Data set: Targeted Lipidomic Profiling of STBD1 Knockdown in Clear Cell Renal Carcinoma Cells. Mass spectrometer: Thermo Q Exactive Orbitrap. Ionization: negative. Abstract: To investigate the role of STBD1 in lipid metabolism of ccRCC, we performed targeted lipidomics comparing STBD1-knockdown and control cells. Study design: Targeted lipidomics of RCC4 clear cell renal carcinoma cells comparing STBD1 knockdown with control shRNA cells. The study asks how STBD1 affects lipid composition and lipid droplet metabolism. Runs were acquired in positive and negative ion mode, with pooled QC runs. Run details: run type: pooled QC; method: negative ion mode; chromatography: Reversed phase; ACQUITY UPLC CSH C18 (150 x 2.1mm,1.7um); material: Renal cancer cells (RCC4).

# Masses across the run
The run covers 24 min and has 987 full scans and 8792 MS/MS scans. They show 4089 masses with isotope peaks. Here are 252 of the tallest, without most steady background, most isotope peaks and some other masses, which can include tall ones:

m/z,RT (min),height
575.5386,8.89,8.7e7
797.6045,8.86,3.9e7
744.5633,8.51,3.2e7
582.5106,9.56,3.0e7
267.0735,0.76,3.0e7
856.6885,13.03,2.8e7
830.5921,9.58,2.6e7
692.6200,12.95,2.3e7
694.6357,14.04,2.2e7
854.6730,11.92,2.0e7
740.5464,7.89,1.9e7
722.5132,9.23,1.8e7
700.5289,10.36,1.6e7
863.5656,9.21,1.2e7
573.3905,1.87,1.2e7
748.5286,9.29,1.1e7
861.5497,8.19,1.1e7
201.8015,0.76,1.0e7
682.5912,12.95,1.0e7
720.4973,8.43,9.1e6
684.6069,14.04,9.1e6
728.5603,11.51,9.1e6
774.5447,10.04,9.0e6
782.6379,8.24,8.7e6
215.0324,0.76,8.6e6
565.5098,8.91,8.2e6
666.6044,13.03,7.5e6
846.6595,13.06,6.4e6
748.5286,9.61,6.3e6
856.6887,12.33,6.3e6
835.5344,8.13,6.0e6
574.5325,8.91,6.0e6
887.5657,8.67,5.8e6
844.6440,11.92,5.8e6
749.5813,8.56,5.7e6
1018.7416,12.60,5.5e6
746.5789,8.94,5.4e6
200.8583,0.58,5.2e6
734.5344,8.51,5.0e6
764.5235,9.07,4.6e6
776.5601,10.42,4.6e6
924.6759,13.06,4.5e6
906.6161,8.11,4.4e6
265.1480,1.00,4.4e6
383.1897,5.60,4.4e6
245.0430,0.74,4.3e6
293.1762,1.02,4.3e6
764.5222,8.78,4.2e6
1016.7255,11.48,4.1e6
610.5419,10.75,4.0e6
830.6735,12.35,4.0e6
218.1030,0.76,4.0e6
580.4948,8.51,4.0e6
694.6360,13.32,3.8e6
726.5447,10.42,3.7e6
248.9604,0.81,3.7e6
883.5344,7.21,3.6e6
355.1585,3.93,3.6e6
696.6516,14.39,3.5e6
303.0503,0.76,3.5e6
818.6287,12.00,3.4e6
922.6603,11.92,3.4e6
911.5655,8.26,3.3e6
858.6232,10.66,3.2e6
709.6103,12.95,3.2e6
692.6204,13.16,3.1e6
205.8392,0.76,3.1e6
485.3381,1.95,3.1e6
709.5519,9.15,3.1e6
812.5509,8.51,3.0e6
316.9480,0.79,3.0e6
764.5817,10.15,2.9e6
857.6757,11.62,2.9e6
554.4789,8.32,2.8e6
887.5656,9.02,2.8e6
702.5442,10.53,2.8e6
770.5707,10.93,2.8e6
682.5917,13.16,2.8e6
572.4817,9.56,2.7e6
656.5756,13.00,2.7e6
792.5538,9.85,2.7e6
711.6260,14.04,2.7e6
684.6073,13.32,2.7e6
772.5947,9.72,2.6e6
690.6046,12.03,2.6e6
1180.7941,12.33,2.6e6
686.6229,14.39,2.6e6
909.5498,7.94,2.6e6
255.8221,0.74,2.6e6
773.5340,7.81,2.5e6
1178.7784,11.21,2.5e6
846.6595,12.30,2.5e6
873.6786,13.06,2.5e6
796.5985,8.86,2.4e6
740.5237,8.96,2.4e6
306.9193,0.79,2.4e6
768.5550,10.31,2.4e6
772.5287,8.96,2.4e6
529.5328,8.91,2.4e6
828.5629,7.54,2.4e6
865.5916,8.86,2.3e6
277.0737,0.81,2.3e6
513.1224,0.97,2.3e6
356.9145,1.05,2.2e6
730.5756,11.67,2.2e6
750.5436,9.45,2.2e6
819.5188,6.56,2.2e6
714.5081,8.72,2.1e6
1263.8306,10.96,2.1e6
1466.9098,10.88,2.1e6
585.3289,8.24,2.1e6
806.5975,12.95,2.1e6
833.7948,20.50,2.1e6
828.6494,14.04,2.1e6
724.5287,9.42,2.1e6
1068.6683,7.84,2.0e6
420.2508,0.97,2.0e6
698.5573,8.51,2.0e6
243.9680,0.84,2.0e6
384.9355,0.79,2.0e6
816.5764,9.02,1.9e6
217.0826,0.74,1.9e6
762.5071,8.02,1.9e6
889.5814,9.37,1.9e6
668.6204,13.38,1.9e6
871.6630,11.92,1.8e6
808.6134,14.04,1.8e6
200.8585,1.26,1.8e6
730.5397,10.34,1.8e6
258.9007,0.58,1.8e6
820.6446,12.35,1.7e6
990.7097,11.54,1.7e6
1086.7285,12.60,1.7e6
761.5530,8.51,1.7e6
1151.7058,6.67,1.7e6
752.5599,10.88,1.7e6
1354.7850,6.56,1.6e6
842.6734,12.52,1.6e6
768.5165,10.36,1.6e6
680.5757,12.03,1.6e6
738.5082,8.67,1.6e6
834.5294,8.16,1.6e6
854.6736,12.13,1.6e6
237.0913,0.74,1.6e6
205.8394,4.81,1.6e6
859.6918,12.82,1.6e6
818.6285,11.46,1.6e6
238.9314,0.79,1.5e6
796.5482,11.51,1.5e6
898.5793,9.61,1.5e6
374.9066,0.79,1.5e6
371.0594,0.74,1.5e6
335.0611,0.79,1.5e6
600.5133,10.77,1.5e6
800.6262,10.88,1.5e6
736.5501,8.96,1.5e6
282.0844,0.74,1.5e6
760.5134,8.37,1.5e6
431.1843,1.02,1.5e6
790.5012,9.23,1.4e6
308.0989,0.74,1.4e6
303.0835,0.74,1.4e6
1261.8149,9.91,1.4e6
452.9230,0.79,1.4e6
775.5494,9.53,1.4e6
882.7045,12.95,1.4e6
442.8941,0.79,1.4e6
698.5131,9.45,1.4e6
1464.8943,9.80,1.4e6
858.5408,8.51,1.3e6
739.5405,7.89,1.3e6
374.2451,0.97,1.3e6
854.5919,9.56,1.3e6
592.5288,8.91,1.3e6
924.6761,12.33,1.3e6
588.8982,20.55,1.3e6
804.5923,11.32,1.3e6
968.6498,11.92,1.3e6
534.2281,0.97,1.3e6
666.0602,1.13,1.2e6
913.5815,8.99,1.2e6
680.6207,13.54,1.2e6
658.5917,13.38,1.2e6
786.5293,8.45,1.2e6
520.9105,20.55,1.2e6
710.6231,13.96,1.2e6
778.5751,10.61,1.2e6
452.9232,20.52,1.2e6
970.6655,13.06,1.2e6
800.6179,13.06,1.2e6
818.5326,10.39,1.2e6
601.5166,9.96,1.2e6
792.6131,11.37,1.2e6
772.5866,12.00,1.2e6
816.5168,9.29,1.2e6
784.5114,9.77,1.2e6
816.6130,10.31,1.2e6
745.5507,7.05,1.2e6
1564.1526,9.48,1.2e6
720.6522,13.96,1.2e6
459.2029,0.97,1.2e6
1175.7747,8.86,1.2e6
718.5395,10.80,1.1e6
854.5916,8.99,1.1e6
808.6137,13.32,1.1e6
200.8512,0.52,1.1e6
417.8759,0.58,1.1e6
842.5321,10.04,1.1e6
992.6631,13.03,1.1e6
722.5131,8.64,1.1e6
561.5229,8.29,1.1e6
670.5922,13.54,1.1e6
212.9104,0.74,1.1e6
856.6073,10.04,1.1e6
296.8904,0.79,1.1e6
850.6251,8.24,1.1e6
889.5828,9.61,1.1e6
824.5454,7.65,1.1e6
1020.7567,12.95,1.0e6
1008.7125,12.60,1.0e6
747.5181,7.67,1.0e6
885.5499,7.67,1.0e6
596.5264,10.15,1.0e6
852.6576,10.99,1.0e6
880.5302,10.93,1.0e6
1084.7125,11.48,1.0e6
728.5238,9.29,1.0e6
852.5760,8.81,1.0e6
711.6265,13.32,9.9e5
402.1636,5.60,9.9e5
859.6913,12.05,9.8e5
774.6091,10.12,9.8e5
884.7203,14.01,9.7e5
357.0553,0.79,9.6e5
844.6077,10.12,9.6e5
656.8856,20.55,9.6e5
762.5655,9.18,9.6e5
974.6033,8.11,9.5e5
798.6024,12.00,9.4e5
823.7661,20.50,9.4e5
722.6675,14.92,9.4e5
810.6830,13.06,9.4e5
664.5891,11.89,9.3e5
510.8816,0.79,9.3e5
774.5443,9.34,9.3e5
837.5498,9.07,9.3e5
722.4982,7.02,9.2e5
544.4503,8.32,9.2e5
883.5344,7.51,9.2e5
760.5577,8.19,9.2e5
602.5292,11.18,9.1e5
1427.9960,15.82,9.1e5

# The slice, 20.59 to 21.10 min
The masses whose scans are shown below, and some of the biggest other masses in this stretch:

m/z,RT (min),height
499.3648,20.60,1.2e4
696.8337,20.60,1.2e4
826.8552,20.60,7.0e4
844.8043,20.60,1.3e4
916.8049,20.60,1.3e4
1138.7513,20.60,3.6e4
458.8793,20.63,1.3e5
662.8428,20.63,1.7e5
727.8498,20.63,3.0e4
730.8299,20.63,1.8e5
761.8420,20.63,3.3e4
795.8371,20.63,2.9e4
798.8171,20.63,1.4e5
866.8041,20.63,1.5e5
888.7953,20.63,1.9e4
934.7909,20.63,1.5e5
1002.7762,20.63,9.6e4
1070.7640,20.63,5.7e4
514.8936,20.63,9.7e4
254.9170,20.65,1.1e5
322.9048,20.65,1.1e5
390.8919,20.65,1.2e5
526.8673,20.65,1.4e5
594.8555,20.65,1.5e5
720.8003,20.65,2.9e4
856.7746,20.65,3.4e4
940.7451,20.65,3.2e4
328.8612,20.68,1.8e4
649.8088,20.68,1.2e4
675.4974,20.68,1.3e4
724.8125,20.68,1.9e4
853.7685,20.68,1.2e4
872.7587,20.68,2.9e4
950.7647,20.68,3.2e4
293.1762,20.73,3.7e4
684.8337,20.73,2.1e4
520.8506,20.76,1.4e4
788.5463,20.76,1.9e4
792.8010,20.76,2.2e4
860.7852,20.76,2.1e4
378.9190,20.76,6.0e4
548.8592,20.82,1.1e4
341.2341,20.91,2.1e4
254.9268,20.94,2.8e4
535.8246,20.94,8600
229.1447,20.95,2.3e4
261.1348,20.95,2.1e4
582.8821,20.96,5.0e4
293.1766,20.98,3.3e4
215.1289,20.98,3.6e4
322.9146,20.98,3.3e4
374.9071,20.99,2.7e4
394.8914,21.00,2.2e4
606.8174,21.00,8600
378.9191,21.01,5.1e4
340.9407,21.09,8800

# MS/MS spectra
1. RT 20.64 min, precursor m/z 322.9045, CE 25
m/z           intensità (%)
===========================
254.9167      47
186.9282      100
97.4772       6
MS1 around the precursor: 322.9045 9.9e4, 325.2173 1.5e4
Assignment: Likely inorganic or metal-containing ion.

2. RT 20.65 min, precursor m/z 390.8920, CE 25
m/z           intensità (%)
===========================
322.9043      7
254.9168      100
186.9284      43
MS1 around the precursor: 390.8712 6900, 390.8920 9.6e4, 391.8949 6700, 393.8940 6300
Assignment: Likely inorganic or metal-containing ion.

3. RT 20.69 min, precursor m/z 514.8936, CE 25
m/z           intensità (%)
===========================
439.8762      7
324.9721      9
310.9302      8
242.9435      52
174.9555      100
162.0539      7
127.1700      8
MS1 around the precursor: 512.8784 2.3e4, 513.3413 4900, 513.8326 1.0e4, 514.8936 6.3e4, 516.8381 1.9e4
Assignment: Likely inorganic or metal-containing ion.

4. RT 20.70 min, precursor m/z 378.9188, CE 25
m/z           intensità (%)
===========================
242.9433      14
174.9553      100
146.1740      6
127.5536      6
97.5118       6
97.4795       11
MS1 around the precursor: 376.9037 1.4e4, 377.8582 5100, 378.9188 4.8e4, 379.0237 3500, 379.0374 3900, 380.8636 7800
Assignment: Likely inorganic or metal-containing ion. A better scan would help confirm this.

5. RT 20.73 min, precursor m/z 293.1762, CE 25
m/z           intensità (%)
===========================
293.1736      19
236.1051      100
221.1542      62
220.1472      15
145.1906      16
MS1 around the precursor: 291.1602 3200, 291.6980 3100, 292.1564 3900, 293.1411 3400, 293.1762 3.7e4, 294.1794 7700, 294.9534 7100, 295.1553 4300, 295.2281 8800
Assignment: Ion C17H25O4-, likely [M-H]- of C17H26O4; structure open.
Annotated peaks:
  220.1472: C14H20O2-•
  221.1542: C14H21O2- loss of C3H4O2
  236.1051: C13H16O4-•
  293.1736: precursor
Candidates for C17H26O4 [M-H]-, with the chance of each:
  CC(C)(C)C1=CC(O)(CCC(=O)O)C=C(C(C)(C)C)C1=O, p=37%
  CCOC(=O)C1=CC(O)(C(C)(C)C)C(=O)C(C(C)(C)C)=C1, p=4%
  (3,5-ditert-butyl-4-hydroxyphenyl) 3-hydroxypropanoate, CC(C)(C)c1cc(OC(=O)CCO)cc(C(C)(C)C)c1O, p=4%
  not listed, p=55%

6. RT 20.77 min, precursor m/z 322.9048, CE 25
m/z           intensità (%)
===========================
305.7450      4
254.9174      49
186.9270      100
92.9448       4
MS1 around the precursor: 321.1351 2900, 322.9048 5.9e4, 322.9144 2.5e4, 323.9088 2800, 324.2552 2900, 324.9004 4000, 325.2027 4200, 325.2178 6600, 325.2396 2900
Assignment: Likely inorganic or metal-containing ion.

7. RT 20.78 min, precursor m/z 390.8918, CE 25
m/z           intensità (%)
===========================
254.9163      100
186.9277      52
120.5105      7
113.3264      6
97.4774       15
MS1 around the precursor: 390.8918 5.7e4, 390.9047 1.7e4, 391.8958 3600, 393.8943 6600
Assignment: Likely inorganic or metal-containing ion. A better scan would help confirm this.

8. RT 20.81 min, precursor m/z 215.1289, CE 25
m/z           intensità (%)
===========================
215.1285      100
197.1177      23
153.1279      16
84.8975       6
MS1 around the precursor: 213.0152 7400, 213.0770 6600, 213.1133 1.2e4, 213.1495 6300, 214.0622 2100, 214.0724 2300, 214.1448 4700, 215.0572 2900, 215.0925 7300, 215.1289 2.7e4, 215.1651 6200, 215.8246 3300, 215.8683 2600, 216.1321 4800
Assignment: Ion C11H19O4-, likely [M-H]- of C11H20O4; structure open.
Annotated peaks:
  153.1279: C10H17O- loss of CH2O3
  197.1177: C11H17O3- loss of H2O
  215.1285: precursor
Candidates for C11H20O4 [M-H]-, with the chance of each:
  Undecanedioic acid, O=C(O)CCCCCCCCCC(=O)O, p=41%
  O=C(O)CCC(=O)CCCCCCCO (in silico), p=3%
  not listed, p=56%

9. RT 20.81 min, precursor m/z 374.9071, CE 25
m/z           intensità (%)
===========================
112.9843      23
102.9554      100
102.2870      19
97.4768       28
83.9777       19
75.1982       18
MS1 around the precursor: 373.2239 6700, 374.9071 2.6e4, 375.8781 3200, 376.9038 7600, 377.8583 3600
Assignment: Reads as salt cluster ion (C5H5O10ClNa5-). A better scan would help confirm this.

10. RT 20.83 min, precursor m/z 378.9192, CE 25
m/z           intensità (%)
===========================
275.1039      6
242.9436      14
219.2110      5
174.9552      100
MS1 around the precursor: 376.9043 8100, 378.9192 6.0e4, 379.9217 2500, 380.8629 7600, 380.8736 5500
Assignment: Likely inorganic or metal-containing ion.

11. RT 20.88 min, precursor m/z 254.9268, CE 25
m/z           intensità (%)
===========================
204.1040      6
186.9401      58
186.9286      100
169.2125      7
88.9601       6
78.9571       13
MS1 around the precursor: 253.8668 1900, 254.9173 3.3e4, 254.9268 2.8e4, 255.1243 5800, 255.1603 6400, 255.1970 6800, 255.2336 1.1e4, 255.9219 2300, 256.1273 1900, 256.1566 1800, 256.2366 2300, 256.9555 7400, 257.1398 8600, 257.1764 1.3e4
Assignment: Likely inorganic or metal-containing ion. The spectrum may be mixed.

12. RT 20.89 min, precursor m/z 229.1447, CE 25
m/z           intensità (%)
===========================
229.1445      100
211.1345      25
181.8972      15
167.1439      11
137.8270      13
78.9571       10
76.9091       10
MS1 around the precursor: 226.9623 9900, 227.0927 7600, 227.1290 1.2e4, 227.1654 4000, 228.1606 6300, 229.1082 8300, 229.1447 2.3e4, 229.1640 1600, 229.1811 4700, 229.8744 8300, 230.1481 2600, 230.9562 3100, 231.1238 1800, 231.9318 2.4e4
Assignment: The ion is C12H21O4-. A better scan would help confirm this.

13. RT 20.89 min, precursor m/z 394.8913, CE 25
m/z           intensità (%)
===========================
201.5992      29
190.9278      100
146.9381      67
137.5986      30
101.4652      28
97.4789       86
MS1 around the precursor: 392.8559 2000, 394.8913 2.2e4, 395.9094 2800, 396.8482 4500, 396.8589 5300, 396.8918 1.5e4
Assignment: Likely inorganic or metal-containing ion. A better scan would help confirm this.

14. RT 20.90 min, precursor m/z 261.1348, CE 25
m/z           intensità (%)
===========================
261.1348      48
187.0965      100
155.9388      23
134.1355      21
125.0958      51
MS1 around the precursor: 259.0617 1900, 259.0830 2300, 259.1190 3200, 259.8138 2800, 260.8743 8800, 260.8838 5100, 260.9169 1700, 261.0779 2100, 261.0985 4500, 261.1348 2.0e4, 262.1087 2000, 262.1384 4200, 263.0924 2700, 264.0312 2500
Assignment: Ion formula probably C12H21O6-. A better scan would help confirm this. The spectrum may be mixed.
Annotated peaks:
  187.0965: C9H15O4- loss of C3H6O2
  261.1348: precursor

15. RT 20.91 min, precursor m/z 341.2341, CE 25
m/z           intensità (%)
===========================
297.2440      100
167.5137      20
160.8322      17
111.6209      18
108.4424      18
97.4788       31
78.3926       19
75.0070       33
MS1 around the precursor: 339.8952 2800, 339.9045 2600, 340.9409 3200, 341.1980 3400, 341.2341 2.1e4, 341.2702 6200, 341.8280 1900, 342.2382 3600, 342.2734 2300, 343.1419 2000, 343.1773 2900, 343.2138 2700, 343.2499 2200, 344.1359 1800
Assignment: The ion is C19H33O5-. A better scan would help confirm this. Much of the strong signal is not assigned to this ion.

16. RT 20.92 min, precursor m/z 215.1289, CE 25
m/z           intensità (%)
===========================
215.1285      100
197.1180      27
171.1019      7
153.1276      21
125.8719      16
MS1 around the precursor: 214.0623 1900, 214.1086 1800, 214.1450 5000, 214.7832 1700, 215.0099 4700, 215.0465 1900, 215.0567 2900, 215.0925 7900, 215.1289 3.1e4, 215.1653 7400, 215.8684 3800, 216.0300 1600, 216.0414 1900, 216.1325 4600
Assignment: Ion C11H19O4-, likely [M-H]- of C11H20O4; structure open.
Annotated peaks:
  153.1276: C10H17O- loss of CH2O3
  171.1019: C9H15O3- loss of C2H4O
  197.1180: C11H17O3- loss of H2O
  215.1285: precursor

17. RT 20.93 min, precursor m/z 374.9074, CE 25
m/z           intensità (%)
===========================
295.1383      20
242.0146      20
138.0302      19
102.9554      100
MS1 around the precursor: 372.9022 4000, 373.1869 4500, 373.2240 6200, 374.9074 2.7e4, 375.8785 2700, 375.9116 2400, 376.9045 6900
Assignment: Reads as salt cluster ion (C5H5O10ClNa5-). A better scan would help confirm this.

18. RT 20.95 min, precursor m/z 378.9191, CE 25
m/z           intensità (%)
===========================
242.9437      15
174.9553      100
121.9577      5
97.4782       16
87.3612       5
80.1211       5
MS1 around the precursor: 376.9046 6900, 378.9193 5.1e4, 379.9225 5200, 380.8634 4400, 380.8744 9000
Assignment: Likely inorganic or metal-containing ion. A better scan would help confirm this.

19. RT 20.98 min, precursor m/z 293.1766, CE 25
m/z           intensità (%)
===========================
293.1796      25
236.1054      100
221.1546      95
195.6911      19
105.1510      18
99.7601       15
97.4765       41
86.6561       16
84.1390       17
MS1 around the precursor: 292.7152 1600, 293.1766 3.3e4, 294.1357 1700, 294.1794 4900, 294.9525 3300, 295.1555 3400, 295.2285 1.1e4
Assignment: Ion C17H25O4-, likely [M-H]- of C17H26O4; structure open.
Annotated peaks:
  221.1546: C14H21O2- loss of C3H4O2
  236.1054: C13H16O4-•

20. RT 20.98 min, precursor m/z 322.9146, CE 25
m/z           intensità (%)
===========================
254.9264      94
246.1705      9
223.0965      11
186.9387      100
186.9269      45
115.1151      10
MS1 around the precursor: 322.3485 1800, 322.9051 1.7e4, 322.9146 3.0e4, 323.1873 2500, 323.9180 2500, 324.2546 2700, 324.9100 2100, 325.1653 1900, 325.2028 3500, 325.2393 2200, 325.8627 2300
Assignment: Reads as salt cluster ion (C2H6O7F3Na2K2-). A better scan would help confirm this.

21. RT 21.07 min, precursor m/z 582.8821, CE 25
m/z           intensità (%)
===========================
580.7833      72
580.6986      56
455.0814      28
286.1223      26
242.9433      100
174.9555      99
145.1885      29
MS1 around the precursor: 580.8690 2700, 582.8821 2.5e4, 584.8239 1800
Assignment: Likely inorganic or metal-containing ion.

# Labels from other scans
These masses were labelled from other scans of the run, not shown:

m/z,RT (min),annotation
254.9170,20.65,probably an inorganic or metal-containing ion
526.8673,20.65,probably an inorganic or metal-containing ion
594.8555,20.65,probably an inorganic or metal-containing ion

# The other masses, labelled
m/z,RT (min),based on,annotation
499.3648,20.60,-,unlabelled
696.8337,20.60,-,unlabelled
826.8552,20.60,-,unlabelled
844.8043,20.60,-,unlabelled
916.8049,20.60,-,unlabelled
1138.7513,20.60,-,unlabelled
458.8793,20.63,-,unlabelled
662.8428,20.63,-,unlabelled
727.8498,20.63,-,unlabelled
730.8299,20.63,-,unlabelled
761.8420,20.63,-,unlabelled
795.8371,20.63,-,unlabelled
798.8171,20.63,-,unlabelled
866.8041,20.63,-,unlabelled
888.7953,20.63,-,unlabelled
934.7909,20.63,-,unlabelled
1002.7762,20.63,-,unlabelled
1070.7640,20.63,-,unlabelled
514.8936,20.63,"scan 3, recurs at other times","probably an inorganic or metal-containing ion (perhaps background, or a peak's tail)"
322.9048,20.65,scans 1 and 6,probably an inorganic or metal-containing ion
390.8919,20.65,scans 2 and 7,probably an inorganic or metal-containing ion
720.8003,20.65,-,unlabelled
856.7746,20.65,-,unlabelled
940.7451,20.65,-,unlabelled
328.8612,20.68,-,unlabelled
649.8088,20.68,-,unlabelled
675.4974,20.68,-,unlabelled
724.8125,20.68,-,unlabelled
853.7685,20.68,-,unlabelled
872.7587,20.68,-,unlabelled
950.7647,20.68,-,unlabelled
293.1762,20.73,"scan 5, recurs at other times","probably C17H26O4 [M-H]- (perhaps background, or a peak's tail)"
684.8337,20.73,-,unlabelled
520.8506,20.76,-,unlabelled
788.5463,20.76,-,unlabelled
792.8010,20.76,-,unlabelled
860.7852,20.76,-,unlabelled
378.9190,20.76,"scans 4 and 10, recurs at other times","probably an inorganic or metal-containing ion (perhaps background, or a peak's tail)"
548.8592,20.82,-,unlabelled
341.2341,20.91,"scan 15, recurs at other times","probably C19H33O5- (the spectrum may be mixed) (perhaps background, or a peak's tail)"
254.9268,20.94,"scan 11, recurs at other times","probably an inorganic or metal-containing ion (perhaps background, or a peak's tail)"
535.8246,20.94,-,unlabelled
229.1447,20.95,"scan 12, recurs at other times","probably C12H21O4- (perhaps background, or a peak's tail)"
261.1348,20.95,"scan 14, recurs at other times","tentatively C12H21O6- (the spectrum may be mixed) (perhaps background, or a peak's tail)"
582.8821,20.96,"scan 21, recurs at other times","probably an inorganic or metal-containing ion (perhaps background, or a peak's tail)"
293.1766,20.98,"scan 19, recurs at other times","probably C17H26O4 [M-H]- (perhaps background, or a peak's tail)"
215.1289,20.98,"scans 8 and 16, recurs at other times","probably C11H20O4 [M-H]- (perhaps background, or a peak's tail)"
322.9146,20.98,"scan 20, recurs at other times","probably a salt cluster ion (perhaps background, or a peak's tail)"
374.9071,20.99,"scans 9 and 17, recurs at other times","probably a salt cluster ion (perhaps background, or a peak's tail)"
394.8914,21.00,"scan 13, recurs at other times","probably an inorganic or metal-containing ion (perhaps background, or a peak's tail)"
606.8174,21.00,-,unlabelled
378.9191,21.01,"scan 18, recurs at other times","probably an inorganic or metal-containing ion (perhaps background, or a peak's tail)"
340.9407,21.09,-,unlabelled